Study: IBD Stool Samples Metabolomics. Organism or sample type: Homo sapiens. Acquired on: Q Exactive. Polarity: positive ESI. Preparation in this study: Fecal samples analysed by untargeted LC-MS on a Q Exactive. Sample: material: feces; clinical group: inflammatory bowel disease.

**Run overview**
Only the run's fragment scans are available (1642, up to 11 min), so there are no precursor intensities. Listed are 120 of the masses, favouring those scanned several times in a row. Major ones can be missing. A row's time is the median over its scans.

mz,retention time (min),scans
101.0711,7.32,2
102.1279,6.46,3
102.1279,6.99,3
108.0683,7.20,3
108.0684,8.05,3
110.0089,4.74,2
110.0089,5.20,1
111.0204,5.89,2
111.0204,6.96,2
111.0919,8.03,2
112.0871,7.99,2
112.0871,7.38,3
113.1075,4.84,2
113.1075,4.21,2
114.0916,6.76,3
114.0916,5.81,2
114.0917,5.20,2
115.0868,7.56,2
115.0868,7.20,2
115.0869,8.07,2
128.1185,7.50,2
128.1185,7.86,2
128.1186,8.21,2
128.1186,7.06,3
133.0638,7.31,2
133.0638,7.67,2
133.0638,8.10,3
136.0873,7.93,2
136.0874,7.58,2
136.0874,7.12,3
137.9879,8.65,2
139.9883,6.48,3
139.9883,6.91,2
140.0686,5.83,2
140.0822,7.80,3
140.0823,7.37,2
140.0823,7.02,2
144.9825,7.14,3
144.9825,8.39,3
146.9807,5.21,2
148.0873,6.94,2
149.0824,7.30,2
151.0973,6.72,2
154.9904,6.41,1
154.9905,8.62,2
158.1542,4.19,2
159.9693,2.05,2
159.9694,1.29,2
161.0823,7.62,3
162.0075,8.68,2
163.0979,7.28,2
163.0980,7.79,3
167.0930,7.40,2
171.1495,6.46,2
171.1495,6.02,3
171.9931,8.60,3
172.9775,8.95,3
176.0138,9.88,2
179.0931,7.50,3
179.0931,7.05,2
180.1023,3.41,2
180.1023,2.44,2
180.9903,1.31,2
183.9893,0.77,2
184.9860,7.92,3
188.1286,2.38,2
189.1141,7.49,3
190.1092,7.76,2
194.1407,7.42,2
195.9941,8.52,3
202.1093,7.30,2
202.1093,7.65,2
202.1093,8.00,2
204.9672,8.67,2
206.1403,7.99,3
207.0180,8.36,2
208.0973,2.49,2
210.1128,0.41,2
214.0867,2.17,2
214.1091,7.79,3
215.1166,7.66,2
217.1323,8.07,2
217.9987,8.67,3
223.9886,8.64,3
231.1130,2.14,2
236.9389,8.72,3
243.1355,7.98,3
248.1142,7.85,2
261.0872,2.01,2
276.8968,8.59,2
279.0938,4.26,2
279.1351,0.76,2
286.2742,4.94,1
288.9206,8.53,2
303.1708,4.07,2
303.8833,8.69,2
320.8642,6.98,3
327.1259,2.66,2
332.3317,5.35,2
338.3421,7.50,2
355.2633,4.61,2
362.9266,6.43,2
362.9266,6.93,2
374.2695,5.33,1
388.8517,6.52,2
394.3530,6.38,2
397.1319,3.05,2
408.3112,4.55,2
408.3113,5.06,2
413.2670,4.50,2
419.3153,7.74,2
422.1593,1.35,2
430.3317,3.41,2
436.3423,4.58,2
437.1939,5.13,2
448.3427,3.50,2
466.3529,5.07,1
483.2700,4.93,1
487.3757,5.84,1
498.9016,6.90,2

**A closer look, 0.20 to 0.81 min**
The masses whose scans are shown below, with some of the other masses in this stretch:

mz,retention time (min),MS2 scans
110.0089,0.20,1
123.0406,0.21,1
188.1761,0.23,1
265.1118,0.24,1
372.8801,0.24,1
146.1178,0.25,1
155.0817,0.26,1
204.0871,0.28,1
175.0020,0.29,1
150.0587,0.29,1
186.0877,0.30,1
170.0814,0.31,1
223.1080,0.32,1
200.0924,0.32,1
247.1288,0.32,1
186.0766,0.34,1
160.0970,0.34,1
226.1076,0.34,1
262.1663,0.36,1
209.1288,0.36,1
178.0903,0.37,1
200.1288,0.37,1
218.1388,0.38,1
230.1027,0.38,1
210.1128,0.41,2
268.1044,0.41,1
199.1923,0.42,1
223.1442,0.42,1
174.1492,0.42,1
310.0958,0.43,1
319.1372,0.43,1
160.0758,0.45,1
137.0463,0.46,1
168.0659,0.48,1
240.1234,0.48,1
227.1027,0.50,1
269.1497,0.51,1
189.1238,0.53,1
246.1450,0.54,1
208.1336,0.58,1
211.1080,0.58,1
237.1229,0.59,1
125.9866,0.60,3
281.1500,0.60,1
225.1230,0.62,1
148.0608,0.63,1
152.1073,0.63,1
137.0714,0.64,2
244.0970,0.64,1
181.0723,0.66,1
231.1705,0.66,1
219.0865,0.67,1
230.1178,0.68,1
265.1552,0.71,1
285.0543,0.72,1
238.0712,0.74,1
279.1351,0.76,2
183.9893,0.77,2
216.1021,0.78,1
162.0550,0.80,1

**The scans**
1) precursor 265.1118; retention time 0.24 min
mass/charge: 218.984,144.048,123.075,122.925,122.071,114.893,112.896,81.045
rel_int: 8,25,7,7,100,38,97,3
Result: The ion is C12H17N4OS+. A better scan would help confirm this. Much of the strong signal is not assigned to this ion.

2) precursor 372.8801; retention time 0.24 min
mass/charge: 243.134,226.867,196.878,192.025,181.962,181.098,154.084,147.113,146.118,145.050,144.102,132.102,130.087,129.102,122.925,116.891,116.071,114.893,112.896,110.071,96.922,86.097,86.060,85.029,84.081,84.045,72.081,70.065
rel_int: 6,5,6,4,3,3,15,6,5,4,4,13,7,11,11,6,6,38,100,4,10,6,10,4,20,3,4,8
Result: Reads as inorganic or metal-containing ion. A better scan would help confirm this. Confidence 0.78.

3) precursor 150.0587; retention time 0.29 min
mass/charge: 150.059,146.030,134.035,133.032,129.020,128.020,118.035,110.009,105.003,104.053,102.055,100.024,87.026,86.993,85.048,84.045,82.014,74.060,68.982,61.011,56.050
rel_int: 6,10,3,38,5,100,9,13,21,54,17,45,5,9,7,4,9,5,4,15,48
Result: The ion is C5H12NO2S+. Much of the strong signal is not assigned to this ion.

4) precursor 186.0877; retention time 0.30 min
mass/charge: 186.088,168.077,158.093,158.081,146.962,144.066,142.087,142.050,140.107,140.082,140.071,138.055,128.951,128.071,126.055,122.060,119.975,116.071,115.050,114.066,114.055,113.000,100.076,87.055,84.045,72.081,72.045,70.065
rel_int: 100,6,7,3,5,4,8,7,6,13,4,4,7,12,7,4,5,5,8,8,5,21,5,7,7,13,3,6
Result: Ion formula probably C7H12N3O3+. Confidence 0.56.
Peaks: m/z 70.065 C4H8N+ (loss of C3H4N2O3) | m/z 72.045 C3H6NO+ (loss of C4H6N2O2) | m/z 72.081 C4H10N+ (loss of C3H2N2O3) | m/z 84.045 C4H6NO+ (loss of C3H6N2O2) | m/z 87.055 C3H7N2O+ (loss of C4H5NO2) | m/z 100.076 C5H10NO+ (loss of C2H2N2O2) | m/z 114.055 C5H8NO2+ (loss of C2H4N2O) | m/z 114.066 C4H8N3O+ (loss of C3H4O2) | m/z 115.050 C4H7N2O2+ (loss of C3H5NO) | m/z 116.071 C5H10NO2+ (loss of C2H2N2O) | m/z 126.055 C6H8NO2+ (loss of CH4N2O) | m/z 128.071 C6H10NO2+ (loss of CH2N2O) | m/z 140.082 C6H10N3O+ (loss of CH2O2) | m/z 142.050 C6H8NO3+ (loss of CH4N2) | m/z 144.066 C6H10NO3+ (loss of CH2N2) | m/z 158.093 C6H12N3O2+ (loss of CO) | m/z 168.077 C7H10N3O2+ (loss of H2O) | m/z 186.088 precursor

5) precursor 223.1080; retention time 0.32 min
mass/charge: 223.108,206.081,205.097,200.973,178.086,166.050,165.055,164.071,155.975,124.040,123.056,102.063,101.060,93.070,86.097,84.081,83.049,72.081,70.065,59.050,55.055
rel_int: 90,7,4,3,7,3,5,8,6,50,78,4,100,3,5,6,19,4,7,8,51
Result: [M]+ of C11H15N2O3; best candidate, uncertain: 5-(3-carbamoylpyridin-1-ium-1-yl)pentanoic acid, NC(=O)c1ccc[n+](CCCCC(=O)O)c1. Confidence 0.52.
Peaks: m/z 55.055 C4H7+ (loss of C7H8N2O3) | m/z 59.050 C3H7O+ (loss of C8H8N2O2) | m/z 70.065 C4H8N+ (loss of C7H7NO3) | m/z 83.049 C5H7O+ (loss of C6H8N2O2) | m/z 84.081 C5H10N+ (loss of C6H5NO3) | m/z 86.097 C5H12N+ (loss of C6H3NO3) | m/z 101.060 C5H9O2+ (loss of C6H6N2O) | m/z 123.056 C6H7N2O+ (loss of C5H8O2) | m/z 124.040 C6H6NO2+ (loss of C5H9NO) | m/z 164.071 C9H10NO2+ (loss of C2H5NO) | m/z 165.055 C9H9O3+ (loss of C2H6N2) | m/z 178.086 C10H12NO2+ (loss of CH3NO) | m/z 206.081 C11H12NO3+ (loss of NH3) | m/z 223.108 precursor
Candidates for C11H15N2O3 [M]+, with the chance of each: 5-(3-carbamoylpyridin-1-ium-1-yl)pentanoic acid, NC(=O)c1ccc[n+](CCCCC(=O)O)c1, p=0.52 | 5-(4-carbamoylpyridin-1-ium-1-yl)pentanoic acid, NC(=O)c1cc[n+](CCCCC(=O)O)cc1, p=0.12 | something else, p=0.36

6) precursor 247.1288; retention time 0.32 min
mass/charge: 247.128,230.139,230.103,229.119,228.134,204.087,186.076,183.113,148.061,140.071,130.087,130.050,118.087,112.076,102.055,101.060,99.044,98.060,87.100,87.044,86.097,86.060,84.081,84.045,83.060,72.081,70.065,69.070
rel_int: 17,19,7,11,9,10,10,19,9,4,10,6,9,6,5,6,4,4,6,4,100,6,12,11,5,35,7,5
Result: Likely formula C10H18N2O5 ([M+H]+, ion C10H19N2O5+). Confidence 0.96. Class: Carboxylic acids and derivatives.
Peaks: m/z 69.070 C5H9+ (loss of C5H10N2O5) | m/z 70.065 C4H8N+ (loss of C6H11NO5) | m/z 72.081 C4H10N+ (loss of C6H9NO5) | m/z 83.060 C4H7N2+ (loss of C6H12O5) | m/z 84.045 C4H6NO+ (loss of C6H13NO4) | m/z 84.081 C5H10N+ (loss of C5H9NO5) | m/z 86.060 C4H8NO+ (loss of C6H11NO4) | m/z 86.097 C5H12N+ (loss of C5H7NO5) | m/z 101.060 C5H9O2+ (loss of C5H10N2O3) | m/z 102.055 C4H8NO2+ (loss of C6H11NO3) | m/z 112.076 C6H10NO+ (loss of C4H9NO4) | m/z 118.087 C5H12NO2+ (loss of C5H7NO3) | m/z 130.050 C5H8NO3+ (loss of C5H11NO2) | m/z 130.087 C6H12NO2+ (loss of C4H7NO3) | m/z 148.061 C5H10NO4+ (loss of C5H9NO) | m/z 183.113 C9H15N2O2+ (loss of CH2O2 + H2O) | m/z 186.076 C8H12NO4+ (loss of C2H7NO) | m/z 204.087 C8H14NO5+ (loss of C2H5N) | m/z 229.119 C10H17N2O4+ (loss of H2O) | m/z 230.103 C10H16NO5+ (loss of NH3) | m/z 247.128 precursor
Candidates for C10H18N2O5 [M+H]+, with the chance of each: Ile-Asp, CCC(C)C(N)C(=O)NC(CC(=O)O)C(=O)O, p=0.13 | Leu-Asp, CC(C)CC(N)C(=O)NC(CC(=O)O)C(=O)O, p=0.11 | Asp-Ile, CCC(C)C(NC(=O)C(N)CC(=O)O)C(=O)O, p=0.07 | something else, p=0.69

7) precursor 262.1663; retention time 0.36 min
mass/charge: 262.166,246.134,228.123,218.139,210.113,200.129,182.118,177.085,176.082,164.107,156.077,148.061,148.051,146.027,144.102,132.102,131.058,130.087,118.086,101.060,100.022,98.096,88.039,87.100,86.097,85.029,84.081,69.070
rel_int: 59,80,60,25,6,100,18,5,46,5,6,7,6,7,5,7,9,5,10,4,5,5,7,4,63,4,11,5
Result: Low-mass fragments fit 148.061 C5H10NO4+, 132.102 C6H14NO2+, 118.086 C5H12NO2+, 98.096 C6H12N+, 88.039 C3H6NO2+, 86.097 C5H12N+, 84.081 C5H10N+. No formula scored well. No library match.

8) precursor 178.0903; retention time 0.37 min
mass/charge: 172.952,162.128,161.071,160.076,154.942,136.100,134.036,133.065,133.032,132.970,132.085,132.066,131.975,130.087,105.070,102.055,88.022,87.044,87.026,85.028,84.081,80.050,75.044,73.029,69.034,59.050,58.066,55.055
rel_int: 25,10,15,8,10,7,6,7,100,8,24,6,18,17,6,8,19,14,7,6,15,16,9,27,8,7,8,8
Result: Losses from the precursor: C2H7N to 133.032, CH2O2 to 132.085, CH4S to 130.087. Ranked ion formulas (unconfirmed): C7H16NO2S+, score 0.54. The first would be C7H15NO2S as [M+H]+. Assuming C7H16NO2S+: fragments: 133.032 C5H9O2S+, 132.085 C6H14NS+, 130.087 C6H12NO2+, 102.055 C4H8NO2+, 88.022 C3H6NS+, 87.044 C4H7O2+, 87.026 C4H7S+, 85.028 C4H5O2+, 84.081 C5H10N+, 80.050 C5H6N+, 75.044 C3H7O2+, 73.029 C3H5O2+, 69.034 C4H5O+, 59.050 C3H7O+, 58.066 C3H8N+, 55.055 C4H7+. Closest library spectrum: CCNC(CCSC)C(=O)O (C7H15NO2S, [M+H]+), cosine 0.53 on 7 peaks; too weak to name it.

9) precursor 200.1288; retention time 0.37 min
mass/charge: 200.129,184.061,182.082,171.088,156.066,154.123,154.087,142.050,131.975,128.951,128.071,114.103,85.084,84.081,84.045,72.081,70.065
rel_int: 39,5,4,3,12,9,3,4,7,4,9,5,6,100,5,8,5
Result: Likely formula C10H17NO3 ([M+H]+, ion C10H18NO3+). Confidence 0.87.
Peaks: m/z 70.065 C4H8N+ (loss of C6H10O3) | m/z 72.081 C4H10N+ (loss of C6H8O3) | m/z 84.045 C4H6NO+ (loss of C6H12O2) | m/z 84.081 C5H10N+ (loss of C5H8O3) | m/z 128.071 C6H10NO2+ (loss of C4H8O) | m/z 154.123 C9H16NO+ (loss of CH2O2) | m/z 156.066 C7H10NO3+ (loss of C3H8) | m/z 200.129 precursor
Candidates for C10H17NO3 [M+H]+, with the chance of each: 1-(butanoylamino)cyclopentane-1-carboxylic acid, CCCC(=O)NC1(C(=O)O)CCCC1, p=0.18 | something else, p=0.82

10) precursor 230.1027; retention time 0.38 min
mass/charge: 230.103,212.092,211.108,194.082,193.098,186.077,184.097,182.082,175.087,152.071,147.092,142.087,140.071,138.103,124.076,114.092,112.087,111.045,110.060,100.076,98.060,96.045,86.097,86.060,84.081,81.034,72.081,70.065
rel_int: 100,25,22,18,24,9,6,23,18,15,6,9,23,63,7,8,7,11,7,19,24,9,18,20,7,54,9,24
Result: Elutes with scan 6, and together they fit one molecule, C10H18N2O5, as [M+H]+ there and [M+H-NH3]+ here. That would make the ion C10H16NO5+.
Peaks: m/z 70.065 C4H8N+ (loss of C6H8O5) | m/z 72.081 C4H10N+ (loss of C6H6O5) | m/z 81.034 C5H5O+ (loss of C5H11NO4) | m/z 84.081 C5H10N+ (loss of C5H6O5) | m/z 86.060 C4H8NO+ (loss of C6H8O4) | m/z 86.097 C5H12N+ (loss of C5H4O5) | m/z 96.045 C5H6NO+ (loss of C5H10O4) | m/z 98.060 C5H8NO+ (loss of C5H8O4) | m/z 100.076 C5H10NO+ (loss of C5H6O4) | m/z 110.060 C6H8NO+ (loss of C4H8O4) | m/z 111.045 C6H7O2+ (loss of C4H9NO3) | m/z 114.092 C6H12NO+ (loss of C4H4O4) | m/z 124.076 C7H10NO+ (loss of C3H6O4) | m/z 140.071 C7H10NO2+ (loss of C3H6O3) | m/z 142.087 C7H12NO2+ (loss of C3H4O3) | m/z 152.071 C8H10NO2+ (loss of C2H6O3) | m/z 182.082 C9H12NO3+ (loss of CH4O2) | m/z 184.097 C9H14NO3+ (loss of CH2O2) | m/z 186.077 C8H12NO4+ (loss of C2H4O) | m/z 194.082 C10H12NO3+ (loss of 2 H2O) | m/z 212.092 C10H14NO4+ (loss of H2O) | m/z 230.103 precursor

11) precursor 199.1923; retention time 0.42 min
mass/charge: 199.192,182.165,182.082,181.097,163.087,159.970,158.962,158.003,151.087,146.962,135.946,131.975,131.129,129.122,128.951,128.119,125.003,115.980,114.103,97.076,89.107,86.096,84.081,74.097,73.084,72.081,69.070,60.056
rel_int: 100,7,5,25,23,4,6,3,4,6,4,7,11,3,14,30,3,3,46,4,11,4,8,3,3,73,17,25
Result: [M+H]+ of C10H22N4; best candidate, uncertain: 1-(4-aminobutyl)-2-(3-methylbut-2-enyl)guanidine, CC(C)=CCNC(=N)NCCCCN. Confidence 0.51. Class: Organonitrogen compounds.
Peaks: m/z 69.070 C5H9+ (loss of C5H14N4) | m/z 72.081 C4H10N+ (loss of C6H13N3) | m/z 74.097 C4H12N+ (loss of C6H11N3) | m/z 84.081 C5H10N+ (loss of C5H13N3) | m/z 86.096 C5H12N+ (loss of C5H11N3) | m/z 89.107 C4H13N2+ (loss of C6H10N2) | m/z 97.076 C5H9N2+ (loss of C5H14N2) | m/z 114.103 C5H12N3+ (loss of C5H11N) | m/z 128.119 C6H14N3+ (loss of C4H9N) | m/z 131.129 C5H15N4+ (loss of C5H8) | m/z 182.165 C10H20N3+ (loss of NH3) | m/z 199.192 precursor
Candidates for C10H22N4 [M+H]+, with the chance of each: 1-(4-aminobutyl)-2-(3-methylbut-2-enyl)guanidine, CC(C)=CCNC(=N)NCCCCN, p=0.51 | C=CC(C)(C)NC(=N)NCCCCN (in silico), p=0.04 | something else, p=0.45

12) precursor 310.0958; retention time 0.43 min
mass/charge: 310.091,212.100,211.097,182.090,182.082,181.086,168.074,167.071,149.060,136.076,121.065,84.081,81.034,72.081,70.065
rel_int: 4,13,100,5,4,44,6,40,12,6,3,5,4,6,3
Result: Low-mass fragments fit 167.071 C9H11O3+, 136.076 C8H10NO+, 84.081 C5H10N+, 72.081 C4H10N+. Ranked ion formulas (unconfirmed): C11H20NO7S+, score 0.38. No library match.

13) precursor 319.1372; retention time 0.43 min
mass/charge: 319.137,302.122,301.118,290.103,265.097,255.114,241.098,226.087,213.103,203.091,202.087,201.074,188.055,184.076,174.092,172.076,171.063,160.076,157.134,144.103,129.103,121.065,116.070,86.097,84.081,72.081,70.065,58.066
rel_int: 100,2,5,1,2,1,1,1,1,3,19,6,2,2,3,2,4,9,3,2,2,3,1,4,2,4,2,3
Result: Low-mass fragments fit 157.134 C8H17N2O+, 144.103 C7H14NO2+, 121.065 C8H9O+, 116.070 C5H10NO2+, 86.097 C5H12N+, 84.081 C5H10N+, 72.081 C4H10N+, 70.065 C4H8N+, 58.066 C3H8N+. No formula scored well. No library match.

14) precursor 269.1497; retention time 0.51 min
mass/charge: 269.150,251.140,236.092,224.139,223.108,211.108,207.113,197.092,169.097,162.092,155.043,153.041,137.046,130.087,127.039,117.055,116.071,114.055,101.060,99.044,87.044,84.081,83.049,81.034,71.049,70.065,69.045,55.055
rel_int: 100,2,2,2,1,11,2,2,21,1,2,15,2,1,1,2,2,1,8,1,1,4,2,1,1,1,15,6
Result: Ion formula probably C13H21N2O4+. Confidence 0.69.
Peaks: m/z 55.055 C4H7+ | m/z 69.045 C3H5N2+ | m/z 70.065 C4H8N+ (loss of C9H13NO4) | m/z 81.034 C5H5O+ (loss of C8H16N2O3) | m/z 83.049 C5H7O+ (loss of C8H14N2O3) | m/z 84.081 C5H10N+ (loss of C8H11NO4) | m/z 87.044 C4H7O2+ (loss of C9H14N2O2) | m/z 99.044 C5H7O2+ (loss of C8H14N2O2) | m/z 101.060 C5H9O2+ (loss of C8H12N2O2) | m/z 114.055 C5H8NO2+ (loss of C8H13NO2) | m/z 116.071 C5H10NO2+ (loss of C8H11NO2) | m/z 117.055 C5H9O3+ (loss of C8H12N2O) | m/z 127.039 C6H7O3+ (loss of C7H14N2O) | m/z 130.087 C6H12NO2+ (loss of C7H9NO2) | m/z 162.092 C10H12NO+ (loss of C3H9NO3) | m/z 169.097 C8H13N2O2+ (loss of C5H8O2) | m/z 197.092 C9H13N2O3+ (loss of C4H8O) | m/z 207.113 C11H15N2O2+ (loss of C2H6O2) | m/z 211.108 C10H15N2O3+ (loss of C3H6O) | m/z 223.108 C11H15N2O3+ (loss of C2H6O) | m/z 251.140 C13H19N2O3+ (loss of H2O) | m/z 269.150 precursor
Candidates for C13H21N2O4 [M]+, with the chance of each: O=C(O)CCCCn1cc[n+](CCCCC(=O)O)c1 (in silico), p=0.17 | something else, p=0.83

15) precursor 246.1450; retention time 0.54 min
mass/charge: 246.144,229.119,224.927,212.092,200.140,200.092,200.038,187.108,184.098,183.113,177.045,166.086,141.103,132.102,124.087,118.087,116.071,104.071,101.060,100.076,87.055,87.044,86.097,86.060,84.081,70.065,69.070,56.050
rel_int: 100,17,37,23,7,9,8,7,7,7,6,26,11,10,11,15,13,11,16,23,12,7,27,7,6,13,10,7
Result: Likely formula C10H19N3O4 ([M+H]+, ion C10H20N3O4+). Confidence 0.73. Class: Carboxylic acids and derivatives.
Peaks: m/z 56.050 C3H6N+ (loss of C7H14N2O4) | m/z 69.070 C5H9+ (loss of C5H11N3O4) | m/z 70.065 C4H8N+ (loss of C6H12N2O4) | m/z 84.081 C5H10N+ (loss of C5H10N2O4) | m/z 86.060 C4H8NO+ (loss of C6H12N2O3) | m/z 86.097 C5H12N+ (loss of C5H8N2O4) | m/z 87.044 C4H7O2+ (loss of C6H13N3O2) | m/z 87.055 C3H7N2O+ (loss of C7H13NO3) | m/z 100.076 C5H10NO+ (loss of C5H10N2O3) | m/z 101.060 C5H9O2+ (loss of C5H11N3O2) | m/z 104.071 C4H10NO2+ (loss of C6H10N2O2) | m/z 116.071 C5H10NO2+ (loss of C5H10N2O2) | m/z 118.087 C5H12NO2+ (loss of C5H8N2O2) | m/z 124.087 C6H10N3+ (loss of C4H10O4) | m/z 132.102 C6H14NO2+ (loss of C4H6N2O2) | m/z 141.103 C7H13N2O+ (loss of C3H7NO3) | m/z 166.086 C9H12NO2+ | m/z 183.113 C9H15N2O2+ (loss of CH5NO2) | m/z 184.098 C9H14NO3+ (loss of CH6N2O) | m/z 187.108 C8H15N2O3+ (loss of C2H5NO) | m/z 200.092 C9H14NO4+ (loss of CH6N2) | m/z 200.140 C9H18N3O2+ (loss of CH2O2) | m/z 229.119 C10H17N2O4+ (loss of NH3) | m/z 246.144 precursor
Candidates for C10H19N3O4 [M+H]+, with the chance of each: Asn-Leu, CC(C)CC(NC(=O)C(N)CC(N)=O)C(=O)O, p=0.14 | leucylasparagine, CC(C)CC(N)C(=O)NC(CC(N)=O)C(=O)O, p=0.03 | something else, p=0.83

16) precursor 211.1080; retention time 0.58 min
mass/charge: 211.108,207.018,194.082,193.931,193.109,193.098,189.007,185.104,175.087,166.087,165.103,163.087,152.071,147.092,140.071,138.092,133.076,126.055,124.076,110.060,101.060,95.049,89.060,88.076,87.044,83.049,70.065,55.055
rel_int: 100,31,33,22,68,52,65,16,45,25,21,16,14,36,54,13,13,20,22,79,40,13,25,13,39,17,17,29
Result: Likely formula C10H14N2O3 ([M+H]+, ion C10H15N2O3+). Confidence 0.80.
Peaks: m/z 55.055 C4H7+ (loss of C6H8N2O3) | m/z 70.065 C4H8N+ (loss of C6H7NO3) | m/z 83.049 C5H7O+ (loss of C5H8N2O2) | m/z 87.044 C4H7O2+ (loss of C6H8N2O) | m/z 88.076 C4H10NO+ (loss of C6H5NO2) | m/z 89.060 C4H9O2+ (loss of C6H6N2O) | m/z 95.049 C6H7O+ (loss of C4H8N2O2) | m/z 101.060 C5H9O2+ (loss of C5H6N2O) | m/z 110.060 C6H8NO+ (loss of C4H7NO2) | m/z 124.076 C7H10NO+ (loss of C3H5NO2) | m/z 126.055 C6H8NO2+ (loss of C4H7NO) | m/z 133.076 C8H9N2+ (loss of C2H6O3) | m/z 138.092 C8H12NO+ (loss of C2H3NO2) | m/z 140.071 C7H10NO2+ (loss of C3H5NO) | m/z 147.092 C9H11N2+ (loss of CH2O2 + H2O) | m/z 152.071 C8H10NO2+ (loss of C2H5NO) | m/z 163.087 C9H11N2O+ (loss of CH4O2) | m/z 165.103 C9H13N2O+ (loss of CH2O2) | m/z 166.087 C9H12NO2+ (loss of CH3NO) | m/z 175.087 C10H11N2O+ (loss of 2 H2O) | m/z 193.098 C10H13N2O2+ (loss of H2O) | m/z 194.082 C10H12NO3+ (loss of NH3) | m/z 211.108 precursor

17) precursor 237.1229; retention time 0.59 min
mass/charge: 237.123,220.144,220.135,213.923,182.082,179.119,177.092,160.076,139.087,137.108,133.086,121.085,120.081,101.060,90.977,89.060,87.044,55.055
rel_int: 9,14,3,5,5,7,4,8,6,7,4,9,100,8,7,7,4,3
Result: Likely formula C12H16N2O3 ([M+H]+, ion C12H17N2O3+). A better scan would help confirm this. Confidence 0.87.
Peaks: m/z 101.060 C5H9O2+ (loss of C7H8N2O) | m/z 120.081 C8H10N+ (loss of C4H7NO3) | m/z 137.108 C8H13N2+ (loss of C4H4O3) | m/z 139.087 C7H11N2O+ (loss of C5H6O2) | m/z 160.076 C10H10NO+ (loss of C2H7NO2) | m/z 177.092 C11H13O2+ (loss of CH4N2O) | m/z 179.119 C10H15N2O+ (loss of C2H2O2) | m/z 182.082 C9H12NO3+ (loss of C3H5N) | m/z 237.123 precursor

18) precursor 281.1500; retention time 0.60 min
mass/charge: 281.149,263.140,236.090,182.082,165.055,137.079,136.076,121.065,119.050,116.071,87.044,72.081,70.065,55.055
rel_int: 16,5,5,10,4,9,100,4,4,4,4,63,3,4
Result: Tentatively Val-Tyr, CC(C)C(N)C(=O)NC(Cc1ccc(O)cc1)C(=O)O or a related isomer (C14H20N2O4, [M+H]+). Confidence 0.68. Class: Carboxylic acids and derivatives.
Peaks: m/z 72.081 C4H10N+ | m/z 116.071 C5H10NO2+ (loss of C9H11NO2) | m/z 119.050 C8H7O+ (loss of C6H14N2O3) | m/z 121.065 C8H9O+ (loss of C6H12N2O3) | m/z 136.076 C8H10NO+ (loss of C6H11NO3) | m/z 165.055 C9H9O3+ (loss of C5H12N2O) | m/z 182.082 C9H12NO3+ (loss of C5H9NO) | m/z 263.140 C14H19N2O3+ (loss of H2O) | m/z 281.149 precursor
Candidates for C14H20N2O4 [M+H]+, with the chance of each: Val-Tyr, CC(C)C(N)C(=O)NC(Cc1ccc(O)cc1)C(=O)O, p=0.22 | Tyrosyl-Valine, CC(C)C(NC(=O)C(N)Cc1ccc(O)cc1)C(=O)O, p=0.05 | something else, p=0.73

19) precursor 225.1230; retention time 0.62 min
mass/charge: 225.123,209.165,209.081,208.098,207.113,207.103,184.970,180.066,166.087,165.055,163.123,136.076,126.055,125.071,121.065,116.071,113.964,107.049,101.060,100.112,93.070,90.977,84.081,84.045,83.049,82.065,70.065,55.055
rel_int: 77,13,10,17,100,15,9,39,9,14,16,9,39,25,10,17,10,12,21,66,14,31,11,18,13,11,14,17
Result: Likely formula C11H16N2O3 ([M+H]+, ion C11H17N2O3+). A better scan would help confirm this. Confidence 0.78.
Peaks: m/z 55.055 C4H7+ (loss of C7H10N2O3) | m/z 70.065 C4H8N+ (loss of C7H9NO3) | m/z 82.065 C5H8N+ (loss of C6H9NO3) | m/z 83.049 C5H7O+ (loss of C6H10N2O2) | m/z 84.045 C4H6NO+ (loss of C7H11NO2) | m/z 84.081 C5H10N+ (loss of C6H7NO3) | m/z 93.070 C7H9+ (loss of C4H8N2O3) | m/z 100.112 C6H14N+ (loss of C5H3NO3) | m/z 101.060 C5H9O2+ (loss of C6H8N2O) | m/z 107.049 C7H7O+ (loss of C4H10N2O2) | m/z 116.071 C5H10NO2+ (loss of C6H7NO) | m/z 121.065 C8H9O+ (loss of C3H8N2O2) | m/z 125.071 C6H9N2O+ (loss of C5H8O2) | m/z 126.055 C6H8NO2+ (loss of C5H9NO) | m/z 136.076 C8H10NO+ (loss of C3H7NO2) | m/z 163.123 C10H15N2+ (loss of CH2O3) | m/z 165.055 C9H9O3+ (loss of C2H8N2) | m/z 166.087 C9H12NO2+ (loss of C2H5NO) | m/z 180.066 C9H10NO3+ (loss of C2H7N) | m/z 207.113 C11H15N2O2+ (loss of H2O) | m/z 208.098 C11H14NO3+ (loss of NH3) | m/z 225.123 precursor

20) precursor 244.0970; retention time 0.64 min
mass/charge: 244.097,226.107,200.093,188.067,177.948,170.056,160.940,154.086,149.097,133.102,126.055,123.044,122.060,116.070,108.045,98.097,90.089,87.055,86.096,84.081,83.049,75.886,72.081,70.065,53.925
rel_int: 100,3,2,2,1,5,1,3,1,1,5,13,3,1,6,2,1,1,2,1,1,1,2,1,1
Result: Ion formula probably C14H14NO3+. Confidence 0.73.
Peaks: m/z 70.065 C4H8N+ (loss of C10H6O3) | m/z 83.049 C5H7O+ (loss of C9H7NO2) | m/z 108.045 C6H6NO+ (loss of C8H8O2) | m/z 122.060 C7H8NO+ (loss of C7H6O2) | m/z 123.044 C7H7O2+ (loss of C7H7NO) | m/z 126.055 C6H8NO2+ (loss of C8H6O) | m/z 244.097 precursor
Candidates for C14H13NO3 [M+H]+, with the chance of each: N-[(3,4-dihydroxyphenyl)methyl]benzamide, O=C(NCc1ccc(O)c(O)c1)c1ccccc1, p=0.11 | 4-{(E)-[(2-methoxyphenyl)imino]methyl}benzene-1,3-diol, COc1ccccc1N=Cc1ccc(O)cc1O, p=0.06 | something else, p=0.83

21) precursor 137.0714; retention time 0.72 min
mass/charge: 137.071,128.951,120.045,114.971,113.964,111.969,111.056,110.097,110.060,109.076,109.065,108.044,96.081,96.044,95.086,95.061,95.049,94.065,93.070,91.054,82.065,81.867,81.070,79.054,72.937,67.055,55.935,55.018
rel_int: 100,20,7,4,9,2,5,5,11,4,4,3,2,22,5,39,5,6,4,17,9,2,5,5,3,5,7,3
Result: The ion is C7H9N2O+. Confidence 0.91.
Peaks: m/z 55.018 C3H3O+ (loss of C4H6N2) | m/z 67.055 C5H7+ (loss of C2H2N2O) | m/z 79.054 C6H7+ (loss of CH2N2O) | m/z 81.070 C6H9+ (loss of CN2O) | m/z 82.065 C5H8N+ (loss of C2HNO) | m/z 94.065 C6H8N+ (loss of HNCO) | m/z 95.049 C6H7O+ (loss of CH2N2) | m/z 95.061 C5H7N2+ (loss of C2H2O) | m/z 96.044 C5H6NO+ (loss of C2H3N) | m/z 108.044 C6H6NO+ (loss of CH3N) | m/z 109.076 C6H9N2+ (loss of CO) | m/z 110.060 C6H8NO+ (loss of HCN) | m/z 111.056 C5H7N2O+ (loss of C2H2) | m/z 120.045 C7H6NO+ (loss of NH3) | m/z 137.071 precursor

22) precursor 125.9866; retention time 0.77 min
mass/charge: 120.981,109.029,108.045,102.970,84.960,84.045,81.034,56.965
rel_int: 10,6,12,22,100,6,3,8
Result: Reads as calcium adduct ion (CaC3H4NO2+). Confidence 0.65.

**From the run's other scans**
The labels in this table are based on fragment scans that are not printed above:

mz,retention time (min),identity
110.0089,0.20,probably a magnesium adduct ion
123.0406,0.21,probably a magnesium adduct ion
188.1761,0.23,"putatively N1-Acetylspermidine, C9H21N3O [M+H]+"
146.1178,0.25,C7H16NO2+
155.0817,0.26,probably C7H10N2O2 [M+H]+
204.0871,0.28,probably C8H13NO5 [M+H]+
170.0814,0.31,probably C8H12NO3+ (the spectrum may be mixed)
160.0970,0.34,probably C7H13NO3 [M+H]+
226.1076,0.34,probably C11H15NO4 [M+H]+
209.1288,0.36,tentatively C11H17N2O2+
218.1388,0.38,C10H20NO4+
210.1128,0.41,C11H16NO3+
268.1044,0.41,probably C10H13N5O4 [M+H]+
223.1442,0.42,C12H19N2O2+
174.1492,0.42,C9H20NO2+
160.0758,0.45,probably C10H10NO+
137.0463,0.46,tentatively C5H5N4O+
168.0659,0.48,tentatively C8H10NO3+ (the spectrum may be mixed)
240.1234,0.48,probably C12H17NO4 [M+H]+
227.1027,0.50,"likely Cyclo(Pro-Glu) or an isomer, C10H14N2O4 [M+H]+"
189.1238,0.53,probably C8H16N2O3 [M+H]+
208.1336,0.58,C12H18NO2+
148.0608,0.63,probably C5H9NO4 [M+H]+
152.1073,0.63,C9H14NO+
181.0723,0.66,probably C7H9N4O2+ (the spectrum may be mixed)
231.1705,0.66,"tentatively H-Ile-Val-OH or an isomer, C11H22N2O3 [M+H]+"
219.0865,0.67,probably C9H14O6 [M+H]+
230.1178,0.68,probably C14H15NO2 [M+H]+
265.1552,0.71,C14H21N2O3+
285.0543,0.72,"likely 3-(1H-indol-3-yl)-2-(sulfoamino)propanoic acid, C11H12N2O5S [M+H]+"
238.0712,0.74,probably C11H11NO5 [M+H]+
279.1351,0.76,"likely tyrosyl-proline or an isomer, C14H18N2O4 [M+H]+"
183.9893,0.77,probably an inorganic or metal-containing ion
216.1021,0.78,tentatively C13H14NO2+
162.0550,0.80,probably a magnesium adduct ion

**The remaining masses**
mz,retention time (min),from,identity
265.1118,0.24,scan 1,probably C12H17N4OS+ (the spectrum may be mixed)
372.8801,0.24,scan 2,probably an inorganic or metal-containing ion
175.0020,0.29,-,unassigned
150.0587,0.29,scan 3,probably C5H12NO2S+ (the spectrum may be mixed)
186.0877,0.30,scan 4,tentatively C7H12N3O3+
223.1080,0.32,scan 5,"tentatively 5-(3-carbamoylpyridin-1-ium-1-yl)pentanoic acid, C11H15N2O3 [M]+"
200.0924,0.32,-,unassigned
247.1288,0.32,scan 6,probably C10H18N2O5 [M+H]+
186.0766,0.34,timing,probably [M+H-H2O]+ of the molecule that gives 204.0871 (C8H13NO5)
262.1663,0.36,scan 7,unassigned
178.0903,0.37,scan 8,unassigned
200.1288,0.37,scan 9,probably C10H17NO3 [M+H]+
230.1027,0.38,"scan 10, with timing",probably [M+H-NH3]+ of the molecule that gives 247.1288 (C10H18N2O5)
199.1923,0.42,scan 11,"tentatively 1-(4-aminobutyl)-2-(3-methylbut-2-enyl)guanidine, C10H22N4 [M+H]+"
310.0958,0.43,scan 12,unassigned
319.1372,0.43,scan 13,unassigned
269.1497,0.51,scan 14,tentatively C13H21N2O4+
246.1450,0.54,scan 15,probably C10H19N3O4 [M+H]+
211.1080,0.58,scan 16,probably C10H14N2O3 [M+H]+
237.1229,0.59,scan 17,probably C12H16N2O3 [M+H]+
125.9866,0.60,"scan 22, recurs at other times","probably a calcium adduct ion (perhaps background, or a peak's tail)"
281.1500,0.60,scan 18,"tentatively Val-Tyr or an isomer, C14H20N2O4 [M+H]+"
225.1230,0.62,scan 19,probably C11H16N2O3 [M+H]+
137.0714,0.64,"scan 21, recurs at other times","C7H9N2O+ (perhaps background, or a peak's tail)"
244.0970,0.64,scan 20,tentatively C14H14NO3+

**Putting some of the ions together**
- At 0.28 min, 2 masses probably come from one molecule, C8H13NO5: 204.0871 [M+H]+ and 186.0766 [M+H-H2O]+.
- At 0.32 min, 2 masses probably come from one molecule, C10H18N2O5: 247.1288 [M+H]+ and 230.1027 [M+H-NH3]+.